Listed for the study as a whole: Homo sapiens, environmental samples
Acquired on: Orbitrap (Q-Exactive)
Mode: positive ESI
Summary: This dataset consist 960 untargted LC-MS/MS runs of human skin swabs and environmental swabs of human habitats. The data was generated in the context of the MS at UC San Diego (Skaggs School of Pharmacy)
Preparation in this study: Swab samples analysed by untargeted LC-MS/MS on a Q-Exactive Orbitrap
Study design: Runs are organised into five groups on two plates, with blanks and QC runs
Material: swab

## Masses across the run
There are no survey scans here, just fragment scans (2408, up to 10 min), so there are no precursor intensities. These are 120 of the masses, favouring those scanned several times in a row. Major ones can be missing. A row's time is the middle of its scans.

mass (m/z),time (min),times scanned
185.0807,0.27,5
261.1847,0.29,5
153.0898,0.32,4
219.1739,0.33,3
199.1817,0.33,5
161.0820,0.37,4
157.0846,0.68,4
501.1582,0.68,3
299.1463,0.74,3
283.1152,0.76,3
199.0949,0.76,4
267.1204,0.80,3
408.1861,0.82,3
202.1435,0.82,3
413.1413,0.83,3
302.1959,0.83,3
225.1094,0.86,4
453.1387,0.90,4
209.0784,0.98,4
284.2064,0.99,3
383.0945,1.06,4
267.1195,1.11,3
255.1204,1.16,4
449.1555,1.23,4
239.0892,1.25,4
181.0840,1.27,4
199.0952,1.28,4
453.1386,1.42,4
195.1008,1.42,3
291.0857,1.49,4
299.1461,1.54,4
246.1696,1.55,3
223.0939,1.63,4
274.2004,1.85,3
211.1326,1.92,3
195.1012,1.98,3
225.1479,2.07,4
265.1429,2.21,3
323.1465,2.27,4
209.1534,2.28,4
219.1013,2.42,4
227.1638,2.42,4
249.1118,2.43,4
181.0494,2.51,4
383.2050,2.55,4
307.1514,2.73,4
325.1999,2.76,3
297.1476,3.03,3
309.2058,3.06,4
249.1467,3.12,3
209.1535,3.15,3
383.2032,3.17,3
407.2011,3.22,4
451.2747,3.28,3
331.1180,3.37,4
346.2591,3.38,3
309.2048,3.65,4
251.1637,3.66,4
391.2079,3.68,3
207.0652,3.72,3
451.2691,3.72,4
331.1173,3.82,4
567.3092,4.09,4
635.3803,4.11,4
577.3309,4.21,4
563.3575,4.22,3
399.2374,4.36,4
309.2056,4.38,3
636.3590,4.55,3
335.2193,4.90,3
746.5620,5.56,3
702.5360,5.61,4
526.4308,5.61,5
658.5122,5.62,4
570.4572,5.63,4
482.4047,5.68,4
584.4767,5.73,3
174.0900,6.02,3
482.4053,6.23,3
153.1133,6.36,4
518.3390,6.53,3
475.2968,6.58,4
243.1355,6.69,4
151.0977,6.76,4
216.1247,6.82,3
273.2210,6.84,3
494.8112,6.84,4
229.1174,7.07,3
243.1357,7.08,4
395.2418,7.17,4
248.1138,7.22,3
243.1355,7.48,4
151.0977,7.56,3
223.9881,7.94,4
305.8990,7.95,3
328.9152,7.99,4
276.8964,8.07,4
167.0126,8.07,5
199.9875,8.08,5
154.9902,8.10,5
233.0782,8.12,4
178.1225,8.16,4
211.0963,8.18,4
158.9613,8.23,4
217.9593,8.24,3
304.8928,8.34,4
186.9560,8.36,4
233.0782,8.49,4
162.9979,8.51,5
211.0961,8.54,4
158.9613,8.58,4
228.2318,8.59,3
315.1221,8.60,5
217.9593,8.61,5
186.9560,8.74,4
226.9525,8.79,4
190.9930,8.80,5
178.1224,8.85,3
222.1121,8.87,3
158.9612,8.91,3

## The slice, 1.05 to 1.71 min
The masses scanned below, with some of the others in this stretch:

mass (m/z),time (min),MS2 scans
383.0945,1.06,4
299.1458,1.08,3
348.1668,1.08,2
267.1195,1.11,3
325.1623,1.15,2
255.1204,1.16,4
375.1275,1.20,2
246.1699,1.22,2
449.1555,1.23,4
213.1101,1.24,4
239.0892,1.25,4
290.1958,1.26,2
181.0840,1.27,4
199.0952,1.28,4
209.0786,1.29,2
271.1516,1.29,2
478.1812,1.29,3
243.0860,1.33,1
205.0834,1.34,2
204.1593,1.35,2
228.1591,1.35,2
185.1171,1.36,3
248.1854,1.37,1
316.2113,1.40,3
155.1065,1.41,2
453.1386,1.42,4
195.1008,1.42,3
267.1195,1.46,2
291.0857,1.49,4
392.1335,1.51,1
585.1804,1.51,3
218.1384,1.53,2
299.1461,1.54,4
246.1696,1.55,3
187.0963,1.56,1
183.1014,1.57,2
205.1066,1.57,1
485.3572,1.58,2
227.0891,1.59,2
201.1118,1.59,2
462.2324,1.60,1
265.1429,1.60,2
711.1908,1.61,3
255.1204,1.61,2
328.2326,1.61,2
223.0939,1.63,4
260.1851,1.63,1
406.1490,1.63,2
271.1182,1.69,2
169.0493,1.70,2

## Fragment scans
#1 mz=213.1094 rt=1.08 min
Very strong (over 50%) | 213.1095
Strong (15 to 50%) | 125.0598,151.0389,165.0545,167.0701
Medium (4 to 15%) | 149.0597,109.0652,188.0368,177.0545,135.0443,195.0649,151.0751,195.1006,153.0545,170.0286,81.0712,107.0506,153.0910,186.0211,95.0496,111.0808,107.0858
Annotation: Tentative composition C9H18NaO4+. This spectrum alone may not be enough to confirm it.

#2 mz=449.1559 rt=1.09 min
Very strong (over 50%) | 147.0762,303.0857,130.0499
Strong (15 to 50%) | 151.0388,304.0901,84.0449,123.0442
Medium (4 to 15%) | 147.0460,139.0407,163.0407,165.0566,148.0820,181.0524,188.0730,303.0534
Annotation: Likely formula C21H24N2O9 ([M+H]+, ion C21H25N2O9+).
Peak formulas, by exact mass:
  84.0449 = C4H6NO+
  123.0442 = C7H7O2+
  130.0499 = C5H8NO3+
  147.0762 = C5H11N2O3+
  151.0388 = C8H7O3+
  303.0857 = C16H15O6+
Candidates for C21H24N2O9 [M+H]+, with the chance of each:
  NC(=O)CCC(NCc1c(O)cc(O)c2c1OC(c1ccc(O)c(O)c1)C(O)C2)C(=O)O (in silico): 0.15
  other: 0.85

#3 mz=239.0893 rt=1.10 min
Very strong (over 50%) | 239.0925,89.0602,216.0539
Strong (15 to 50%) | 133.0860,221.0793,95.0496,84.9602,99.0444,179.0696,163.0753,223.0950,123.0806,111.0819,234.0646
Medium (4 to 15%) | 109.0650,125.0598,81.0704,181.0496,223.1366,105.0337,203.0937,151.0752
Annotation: Tentative composition C12H15O5+.

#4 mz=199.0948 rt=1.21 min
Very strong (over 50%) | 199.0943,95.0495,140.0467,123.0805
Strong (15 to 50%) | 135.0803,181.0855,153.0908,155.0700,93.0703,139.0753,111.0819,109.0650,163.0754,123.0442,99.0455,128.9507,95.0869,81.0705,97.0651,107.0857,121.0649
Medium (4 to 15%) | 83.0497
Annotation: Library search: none. Formula: undetermined. Losses from the precursor: H2O to 181.0855. Low-mass fragments fit 123.0442 C7H7O2+, 121.0649 C8H9O+, 109.0650 C7H9O+, 107.0857 C8H11+.

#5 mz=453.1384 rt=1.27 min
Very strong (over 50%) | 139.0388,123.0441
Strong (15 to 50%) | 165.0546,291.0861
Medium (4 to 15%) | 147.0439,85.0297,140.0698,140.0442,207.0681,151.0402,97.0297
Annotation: Likely formula C21H24O11 ([M+H]+, ion C21H25O11+). Class: Flavonoids.
Peak formulas, by exact mass:
  123.0441 = C7H7O2+
  139.0388 = C7H7O3+
  147.0439 = C9H7O2+
  165.0546 = C9H9O3+
  291.0861 = C15H15O6+
Candidates for C21H24O11 [M+H]+, with the chance of each:
  Catechin 7-O-glucopyranoside, OCC1OC(Oc2cc(O)c3c(c2)OC(c2ccc(O)c(O)c2)C(O)C3)C(O)C(O)C1O: 0.50
  Catechin-5-O-glucoside, OCC1OC(Oc2cc(O)cc3c2CC(O)C(c2ccc(O)c(O)c2)O3)C(O)C(O)C1O: 0.17
  Catechin 4'-O-glucopyranoside, OCC1OC(Oc2ccc(C3Oc4cc(O)cc(O)c4CC3O)cc2O)C(O)C(O)C1O: 0.07
  Catechin 3'-glucoside, OCC1OC(Oc2cc(C3Oc4cc(O)cc(O)c4CC3O)ccc2O)C(O)C(O)C1O: 0.05
  other: 0.21

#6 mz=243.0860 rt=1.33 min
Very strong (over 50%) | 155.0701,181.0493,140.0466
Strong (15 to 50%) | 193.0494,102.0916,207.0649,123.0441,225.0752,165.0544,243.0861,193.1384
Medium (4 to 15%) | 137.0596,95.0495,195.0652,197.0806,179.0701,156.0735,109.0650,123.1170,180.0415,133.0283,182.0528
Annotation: Likely formula C11H14O6 ([M+H]+, ion C11H15O6+). Class: Organooxygen compounds.
Peak formulas, by exact mass:
  95.0495 = C6H7O+
  109.0650 = C7H9O+
  123.0441 = C7H7O2+
  133.0283 = C8H5O2+
  137.0596 = C8H9O2+
  140.0466 = C7H8O3+•
  155.0701 = C8H11O3+ (C3H4O3 lost)
  165.0544 = C9H9O3+ (C2H6O3 lost)
  179.0701 = C10H11O3+ (CH2O2 + H2O lost)
  181.0493 = C9H9O4+ (C2H6O2 lost)
  193.0494 = C10H9O4+
  195.0652 = C10H11O4+ (CH4O2 lost)
  197.0806 = C10H13O4+ (CH2O2 lost)
  207.0649 = C11H11O4+ (2 H2O lost)
  225.0752 = C11H13O5+ (H2O lost)
  243.0861 = C11H15O6+ precursor
Candidates for C11H14O6 [M+H]+, with the chance of each:
  2,3-dihydroxy-1-(4-hydroxy-3,5-dimethoxyphenyl)propan-1-one, COc1cc(C(=O)C(O)CO)cc(OC)c1O: 0.48
  methyl 2-hydroxy-2-(4-hydroxy-3,5-dimethoxyphenyl)acetate, COC(=O)C(O)c1cc(OC)c(O)c(OC)c1: 0.04
  other: 0.48

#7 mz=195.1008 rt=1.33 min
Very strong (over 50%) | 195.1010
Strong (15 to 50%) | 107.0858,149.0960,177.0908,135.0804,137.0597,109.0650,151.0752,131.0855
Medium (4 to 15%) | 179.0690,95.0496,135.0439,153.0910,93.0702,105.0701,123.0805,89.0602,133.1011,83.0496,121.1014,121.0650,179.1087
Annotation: The ion is C11H15O3+.
Peak formulas, by exact mass:
  83.0496 = C5H7O+
  93.0702 = C7H9+
  95.0496 = C6H7O+
  105.0701 = C8H9+ (C3H6O3 lost)
  107.0858 = C8H11+ (C3H4O3 lost)
  109.0650 = C7H9O+ (C4H6O2 lost)
  121.0650 = C8H9O+ (C3H6O2 lost)
  131.0855 = C10H11+ (CH2O2 + H2O lost)
  133.1011 = C10H13+ (CH2O3 lost)
  135.0439 = C8H7O2+ (C3H8O lost)
  137.0597 = C8H9O2+ (C3H6O lost)
  151.0752 = C9H11O2+ (C2H4O lost)
  153.0910 = C9H13O2+ (C2H2O lost)
  177.0908 = C11H13O2+ (H2O lost)
  195.1010 = C11H15O3+ precursor

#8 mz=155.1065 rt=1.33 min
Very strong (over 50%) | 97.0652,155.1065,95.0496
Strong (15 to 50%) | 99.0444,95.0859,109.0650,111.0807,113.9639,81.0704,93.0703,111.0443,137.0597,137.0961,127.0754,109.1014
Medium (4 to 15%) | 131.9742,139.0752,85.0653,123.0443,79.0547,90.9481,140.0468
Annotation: The ion is C9H15O2+.
Peak formulas, by exact mass:
  79.0547 = C6H7+ (C3H8O2 lost)
  81.0704 = C6H9+ (C3H6O2 lost)
  85.0653 = C5H9O+ (C4H6O lost)
  93.0703 = C7H9+ (C2H6O2 lost)
  95.0496 = C6H7O+ (C3H8O lost)
  95.0859 = C7H11+ (C2H4O2 lost)
  97.0652 = C6H9O+ (C3H6O lost)
  99.0444 = C5H7O2+ (C4H8 lost)
  109.0650 = C7H9O+ (C2H6O lost)
  109.1014 = C8H13+ (CH2O2 lost)
  111.0443 = C6H7O2+ (C3H8 lost)
  111.0807 = C7H11O+ (C2H4O lost)
  127.0754 = C7H11O2+ (C2H4 lost)
  137.0961 = C9H13O+ (H2O lost)
  139.0752 = C8H11O2+ (CH4 lost)
  155.1065 = C9H15O2+ precursor

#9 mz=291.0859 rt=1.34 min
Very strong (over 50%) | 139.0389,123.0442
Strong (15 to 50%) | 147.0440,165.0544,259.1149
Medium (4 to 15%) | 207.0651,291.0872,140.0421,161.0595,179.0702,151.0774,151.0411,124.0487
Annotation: Neutral formula C15H14O6 ([M+H]+); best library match epicatechin, SMILES C1(c2ccc(O)c(O)c2)Oc2cc(O)cc(O)c2CC1O. The spectrum does not separate it from 3`,4,4`,5,7-Pentahydroxyflavan (Oc1cc(O)c2c(c1)OC(c1ccc(O)c(O)c1)CC2O).
Peak formulas, by exact mass:
  123.0442 = C7H7O2+
  139.0389 = C7H7O3+
  147.0440 = C9H7O2+
  161.0595 = C10H9O2+
  165.0544 = C9H9O3+
  179.0702 = C10H11O3+
  207.0651 = C11H11O4+ (C4H4O2 lost)
  291.0872 = C15H15O6+ precursor

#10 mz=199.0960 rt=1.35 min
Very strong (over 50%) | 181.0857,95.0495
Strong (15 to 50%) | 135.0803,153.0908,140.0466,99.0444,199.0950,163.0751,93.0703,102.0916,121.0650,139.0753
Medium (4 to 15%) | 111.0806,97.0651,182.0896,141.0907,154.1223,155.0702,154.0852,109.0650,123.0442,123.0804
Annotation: The ion is C10H15O4+.
Peak formulas, by exact mass:
  93.0703 = C7H9+
  95.0495 = C6H7O+
  97.0651 = C6H9O+
  99.0444 = C5H7O2+
  109.0650 = C7H9O+ (C3H6O3 lost)
  111.0806 = C7H11O+ (C3H4O3 lost)
  121.0650 = C8H9O+ (C2H6O3 lost)
  123.0442 = C7H7O2+ (C3H8O2 lost)
  139.0753 = C8H11O2+ (C2H4O2 lost)
  140.0466 = C7H8O3+•
  141.0907 = C8H13O2+ (C2H2O2 lost)
  153.0908 = C9H13O2+ (CH2O2 lost)
  155.0702 = C8H11O3+ (C2H4O lost)
  163.0751 = C10H11O2+ (2 H2O lost)
  181.0857 = C10H13O3+ (H2O lost)
  199.0950 = C10H15O4+ precursor

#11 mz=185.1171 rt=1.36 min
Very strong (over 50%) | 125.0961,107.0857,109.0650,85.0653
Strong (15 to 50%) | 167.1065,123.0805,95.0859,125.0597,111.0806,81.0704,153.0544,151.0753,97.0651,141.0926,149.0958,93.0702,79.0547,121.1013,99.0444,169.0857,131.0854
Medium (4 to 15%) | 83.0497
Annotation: The ion is C10H17O3+.
Peak formulas, by exact mass:
  79.0547 = C6H7+
  81.0704 = C6H9+
  83.0497 = C5H7O+
  85.0653 = C5H9O+
  93.0702 = C7H9+ (C3H8O3 lost)
  95.0859 = C7H11+ (C3H6O3 lost)
  97.0651 = C6H9O+ (C4H8O2 lost)
  99.0444 = C5H7O2+ (C5H10O lost)
  107.0857 = C8H11+ (C2H6O3 lost)
  109.0650 = C7H9O+ (C3H8O2 lost)
  111.0806 = C7H11O+ (C3H6O2 lost)
  125.0597 = C7H9O2+ (C3H8O lost)
  131.0854 = C10H11+ (3 H2O lost)
  151.0753 = C9H11O2+
  167.1065 = C10H15O2+ (H2O lost)
  169.0857 = C9H13O3+ (CH4 lost)

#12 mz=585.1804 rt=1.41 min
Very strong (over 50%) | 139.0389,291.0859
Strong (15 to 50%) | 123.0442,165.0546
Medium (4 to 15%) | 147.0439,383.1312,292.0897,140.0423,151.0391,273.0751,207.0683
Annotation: Likely formula C26H32O15 ([M+H]+, ion C26H33O15+).
Peak formulas, by exact mass:
  123.0442 = C7H7O2+
  139.0389 = C7H7O3+
  147.0439 = C9H7O2+
  151.0391 = C8H7O3+
  165.0546 = C9H9O3+
  273.0751 = C15H13O5+
  291.0859 = C15H15O6+

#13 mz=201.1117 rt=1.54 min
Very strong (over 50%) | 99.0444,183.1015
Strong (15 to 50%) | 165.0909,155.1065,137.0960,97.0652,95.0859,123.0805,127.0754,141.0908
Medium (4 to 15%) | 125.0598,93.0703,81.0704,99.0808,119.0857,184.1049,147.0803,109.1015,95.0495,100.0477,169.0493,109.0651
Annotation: Likely formula C10H16O4 ([M+H]+, ion C10H17O4+).
Peak formulas, by exact mass:
  81.0704 = C6H9+
  93.0703 = C7H9+
  95.0495 = C6H7O+
  95.0859 = C7H11+
  97.0652 = C6H9O+
  99.0444 = C5H7O2+
  99.0808 = C6H11O+
  109.0651 = C7H9O+ (C3H8O3 lost)
  109.1015 = C8H13+ (C2H4O4 lost)
  119.0857 = C9H11+
  125.0598 = C7H9O2+ (C3H8O2 lost)
  127.0754 = C7H11O2+ (C3H6O2 lost)
  137.0960 = C9H13O+ (CH2O2 + H2O lost)
  141.0908 = C8H13O2+ (C2H4O2 lost)
  147.0803 = C10H11O+ (3 H2O lost)
  155.1065 = C9H15O2+ (CH2O2 lost)
  165.0909 = C10H13O2+ (2 H2O lost)
  183.1015 = C10H15O3+ (H2O lost)
Candidates for C10H16O4 [M+H]+, with the chance of each:
  6,9-dioxo-decanoic acid, CC(=O)CCC(=O)CCCCC(=O)O: 0.31
  other: 0.69

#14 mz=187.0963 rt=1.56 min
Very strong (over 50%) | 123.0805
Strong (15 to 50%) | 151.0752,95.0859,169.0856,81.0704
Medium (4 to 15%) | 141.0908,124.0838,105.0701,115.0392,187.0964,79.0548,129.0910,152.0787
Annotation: The ion is C9H15O4+.
Peak formulas, by exact mass:
  79.0548 = C6H7+
  81.0704 = C6H9+
  95.0859 = C7H11+ (C2H4O4 lost)
  105.0701 = C8H9+
  115.0392 = C5H7O3+ (C4H8O lost)
  129.0910 = C7H13O2+ (C2H2O2 lost)
  141.0908 = C8H13O2+ (CH2O2 lost)
  151.0752 = C9H11O2+ (2 H2O lost)
  169.0856 = C9H13O3+ (H2O lost)
  187.0964 = C9H15O4+ precursor

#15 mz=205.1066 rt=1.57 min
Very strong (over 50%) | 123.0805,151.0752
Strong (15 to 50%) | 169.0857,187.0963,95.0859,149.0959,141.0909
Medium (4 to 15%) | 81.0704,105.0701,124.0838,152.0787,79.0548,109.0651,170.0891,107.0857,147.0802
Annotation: Likely formula C9H16O5 ([M+H]+, ion C9H17O5+).
Peak formulas, by exact mass:
  79.0548 = C6H7+
  81.0704 = C6H9+
  95.0859 = C7H11+
  105.0701 = C8H9+
  107.0857 = C8H11+
  109.0651 = C7H9O+
  141.0909 = C8H13O2+ (CH2O2 + H2O lost)
  151.0752 = C9H11O2+ (3 H2O lost)
  169.0857 = C9H13O3+ (2 H2O lost)
  187.0963 = C9H15O4+ (H2O lost)

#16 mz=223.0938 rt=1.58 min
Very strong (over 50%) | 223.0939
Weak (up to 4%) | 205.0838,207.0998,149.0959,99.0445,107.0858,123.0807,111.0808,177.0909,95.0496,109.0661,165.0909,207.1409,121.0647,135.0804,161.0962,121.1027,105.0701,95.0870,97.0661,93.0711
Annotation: Appears at about the same time as scan 13, and together they fit one molecule, C10H16O4, as [M+H]+ there and [M+Na]+ here. That would make the ion C10H16NaO4+.
Peak formulas, by exact mass:
  95.0496 = C6H7O+
  99.0445 = C5H7O2+
  105.0701 = C8H9+
  107.0858 = C8H11+
  111.0808 = C7H11O+
  121.0647 = C8H9O+
  165.0909 = C10H13O2+
  205.0838 = C10H14NaO3+ (H2O lost)
  223.0939 = C10H16NaO4+ precursor

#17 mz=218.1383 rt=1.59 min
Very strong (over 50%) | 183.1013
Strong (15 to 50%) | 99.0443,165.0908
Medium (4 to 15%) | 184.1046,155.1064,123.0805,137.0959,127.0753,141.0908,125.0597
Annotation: Elutes with scan 13, and together they fit one molecule, C10H16O4, as [M+H]+ there and [M+NH4]+ here. The ion is then C10H20NO4+.
Peak formulas, by exact mass:
  99.0443 = C5H7O2+
  125.0597 = C7H9O2+
  127.0753 = C7H11O2+ (C3H9NO2 lost)
  137.0959 = C9H13O+
  141.0908 = C8H13O2+ (C2H7NO2 lost)
  155.1064 = C9H15O2+ (CH5NO2 lost)
  165.0908 = C10H13O2+ (2 H2O + NH3 lost)
  183.1013 = C10H15O3+ (H2O + NH3 lost)
Candidates for C10H16O4 [M+NH4]+, with the chance of each:
  6,9-dioxo-decanoic acid, CC(=O)CCC(=O)CCCCC(=O)O: 0.18
  other: 0.82

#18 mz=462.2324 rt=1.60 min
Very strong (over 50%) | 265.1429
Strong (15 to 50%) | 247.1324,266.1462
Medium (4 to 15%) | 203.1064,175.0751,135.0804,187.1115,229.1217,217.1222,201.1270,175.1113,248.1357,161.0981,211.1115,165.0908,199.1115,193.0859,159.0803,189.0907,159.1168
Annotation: Likely formula C21H32O10 ([M+NH4]+, ion C21H36NO10+). Class: Prenol lipids.
Peak formulas, by exact mass:
  159.0803 = C11H11O+
  159.1168 = C12H15+
  165.0908 = C10H13O2+
  175.0751 = C11H11O2+
  175.1113 = C12H15O+
  187.1115 = C13H15O+
  189.0907 = C12H13O2+
  193.0859 = C11H13O3+
  199.1115 = C14H15O+
  201.1270 = C14H17O+
  203.1064 = C13H15O2+
  211.1115 = C15H15O+
  217.1222 = C14H17O2+
  229.1217 = C15H17O2+
  247.1324 = C15H19O3+
  265.1429 = C15H21O4+
Candidates for C21H32O10 [M+NH4]+, with the chance of each:
  dihydrophaseic acid 4-O-glucoside, CC(C=CC1(O)C2(C)COC1(C)CC(OC1OC(CO)C(O)C(O)C1O)C2)=CC(=O)O: 0.28
  CC1C2(OC3OC(CO)C(O)C(O)C3O)CC34CC(=O)OC3(CC(O)C4C)C1(C)CO2: 0.05
  other: 0.67

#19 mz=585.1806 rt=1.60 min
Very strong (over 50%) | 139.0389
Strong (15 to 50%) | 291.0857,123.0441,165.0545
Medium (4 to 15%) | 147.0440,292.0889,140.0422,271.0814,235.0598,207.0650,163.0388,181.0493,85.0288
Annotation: Likely formula C26H32O15 ([M+H]+, ion C26H33O15+).
Peak formulas, by exact mass:
  85.0288 = C4H5O2+
  123.0441 = C7H7O2+
  139.0389 = C7H7O3+
  147.0440 = C9H7O2+
  163.0388 = C9H7O3+
  165.0545 = C9H9O3+
  181.0493 = C9H9O4+
  207.0650 = C11H11O4+
  235.0598 = C12H11O5+
  271.0814 = C12H15O7+
  291.0857 = C15H15O6+

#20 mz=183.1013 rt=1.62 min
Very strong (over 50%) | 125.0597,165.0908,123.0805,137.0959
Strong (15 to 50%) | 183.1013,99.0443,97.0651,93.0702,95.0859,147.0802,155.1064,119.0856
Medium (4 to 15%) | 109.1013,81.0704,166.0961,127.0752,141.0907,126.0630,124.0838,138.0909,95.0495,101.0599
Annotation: Comes out with scan 13, and the two masses fit one molecule, C10H16O4, as [M+H]+ there and [M+H-H2O]+ here. The ion is then C10H15O3+.
Peak formulas, by exact mass:
  81.0704 = C6H9+
  93.0702 = C7H9+ (C3H6O3 lost)
  95.0495 = C6H7O+ (C4H8O2 lost)
  95.0859 = C7H11+ (C3H4O3 lost)
  97.0651 = C6H9O+ (C4H6O2 lost)
  99.0443 = C5H7O2+ (C5H8O lost)
  101.0599 = C5H9O2+ (C5H6O lost)
  109.1013 = C8H13+ (C2H2O3 lost)
  119.0856 = C9H11+ (CH2O2 + H2O lost)
  125.0597 = C7H9O2+ (C3H6O lost)
  127.0752 = C7H11O2+ (C3H4O lost)
  137.0959 = C9H13O+ (CH2O2 lost)
  141.0907 = C8H13O2+ (C2H2O lost)
  147.0802 = C10H11O+ (2 H2O lost)
  155.1064 = C9H15O2+ (CO lost)
  165.0908 = C10H13O2+ (H2O lost)
  183.1013 = C10H15O3+ precursor

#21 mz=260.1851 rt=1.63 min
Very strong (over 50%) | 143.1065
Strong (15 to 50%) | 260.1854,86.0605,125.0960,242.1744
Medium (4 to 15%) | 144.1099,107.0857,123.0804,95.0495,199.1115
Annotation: The ion is C13H26NO4+.
Peak formulas, by exact mass:
  95.0495 = C6H7O+
  107.0857 = C8H11+
  143.1065 = C8H15O2+
  242.1744 = C13H24NO3+ (H2O lost)
  260.1854 = C13H26NO4+ precursor

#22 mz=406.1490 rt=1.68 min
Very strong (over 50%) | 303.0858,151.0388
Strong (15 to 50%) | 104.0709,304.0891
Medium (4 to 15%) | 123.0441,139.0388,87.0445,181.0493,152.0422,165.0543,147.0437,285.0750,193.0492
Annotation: Likely formula C20H23NO8 ([M+H]+, ion C20H24NO8+).
Peak formulas, by exact mass:
  87.0445 = C4H7O2+
  104.0709 = C4H10NO2+
  123.0441 = C7H7O2+
  139.0388 = C7H7O3+
  147.0437 = C9H7O2+
  151.0388 = C8H7O3+
  165.0543 = C9H9O3+
  181.0493 = C9H9O4+
  193.0492 = C10H9O4+
  285.0750 = C16H13O5+
  303.0858 = C16H15O6+
Candidates for C20H23NO8 [M+H]+, with the chance of each:
  O=C(O)CCCNCc1c(O)cc(O)c2c1OC(c1ccc(O)c(O)c1)C(O)C2 (in silico): 0.20
  other: 0.80

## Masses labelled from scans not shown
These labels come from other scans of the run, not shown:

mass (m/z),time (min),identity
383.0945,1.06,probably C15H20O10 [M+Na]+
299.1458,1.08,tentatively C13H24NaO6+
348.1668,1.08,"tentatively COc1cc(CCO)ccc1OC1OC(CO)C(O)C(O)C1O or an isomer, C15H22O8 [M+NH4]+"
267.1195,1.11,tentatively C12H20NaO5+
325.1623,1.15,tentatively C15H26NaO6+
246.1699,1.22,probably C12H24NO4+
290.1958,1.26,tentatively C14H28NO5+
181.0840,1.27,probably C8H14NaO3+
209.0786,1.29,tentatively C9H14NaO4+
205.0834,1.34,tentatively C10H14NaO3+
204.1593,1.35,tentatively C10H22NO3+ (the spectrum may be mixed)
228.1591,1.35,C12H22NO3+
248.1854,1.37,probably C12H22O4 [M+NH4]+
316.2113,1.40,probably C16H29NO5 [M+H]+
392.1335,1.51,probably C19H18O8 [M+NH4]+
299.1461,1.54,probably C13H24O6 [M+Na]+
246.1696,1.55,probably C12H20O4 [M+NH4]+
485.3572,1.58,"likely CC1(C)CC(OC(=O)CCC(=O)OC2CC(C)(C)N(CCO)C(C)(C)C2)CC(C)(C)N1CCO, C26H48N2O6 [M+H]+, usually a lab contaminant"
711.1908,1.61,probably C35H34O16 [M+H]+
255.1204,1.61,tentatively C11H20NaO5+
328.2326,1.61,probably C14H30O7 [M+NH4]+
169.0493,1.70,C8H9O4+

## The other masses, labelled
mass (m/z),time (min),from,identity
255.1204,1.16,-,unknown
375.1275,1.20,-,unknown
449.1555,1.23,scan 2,probably C21H24N2O9 [M+H]+
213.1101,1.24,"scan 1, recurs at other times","tentatively C9H18NaO4+ (perhaps background, or a peak's tail)"
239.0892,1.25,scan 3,tentatively C12H15O5+
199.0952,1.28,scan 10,C10H15O4+
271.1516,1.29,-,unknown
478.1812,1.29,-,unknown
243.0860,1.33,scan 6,probably C11H14O6 [M+H]+
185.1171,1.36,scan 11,C10H17O3+
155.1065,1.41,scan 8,C9H15O2+
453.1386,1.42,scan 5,probably C21H24O11 [M+H]+
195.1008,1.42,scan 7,C11H15O3+
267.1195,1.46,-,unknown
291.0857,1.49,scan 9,"putatively epicatechin or an isomer, C15H14O6 [M+H]+"
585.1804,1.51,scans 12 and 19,probably C26H32O15 [M+H]+
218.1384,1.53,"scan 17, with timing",probably [M+NH4]+ of the molecule that gives 201.1118 (C10H16O4)
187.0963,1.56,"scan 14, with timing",probably [M+H-H2O]+ of the molecule that gives 205.1066 (C9H16O5)
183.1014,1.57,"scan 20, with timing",probably [M+H-H2O]+ of the molecule that gives 201.1118 (C10H16O4)
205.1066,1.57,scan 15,probably C9H16O5 [M+H]+
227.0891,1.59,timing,probably [M+Na]+ of the molecule that gives 205.1066 (C9H16O5)
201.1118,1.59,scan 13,probably C10H16O4 [M+H]+
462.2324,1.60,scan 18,probably C21H32O10 [M+NH4]+
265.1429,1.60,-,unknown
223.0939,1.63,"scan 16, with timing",probably [M+Na]+ of the molecule that gives 201.1118 (C10H16O4)
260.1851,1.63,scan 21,C13H26NO4+
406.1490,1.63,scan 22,probably C20H23NO8 [M+H]+
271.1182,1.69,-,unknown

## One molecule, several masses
- At 1.57 min, 3 masses probably come from one molecule, C9H16O5: 205.1066 [M+H]+, 227.0891 [M+Na]+ and 187.0963 [M+H-H2O]+.
- At 1.59 min, 4 masses probably come from one molecule, C10H16O4: 201.1118 [M+H]+, 223.0939 [M+Na]+, 218.1384 [M+NH4]+ and 183.1014 [M+H-H2O]+.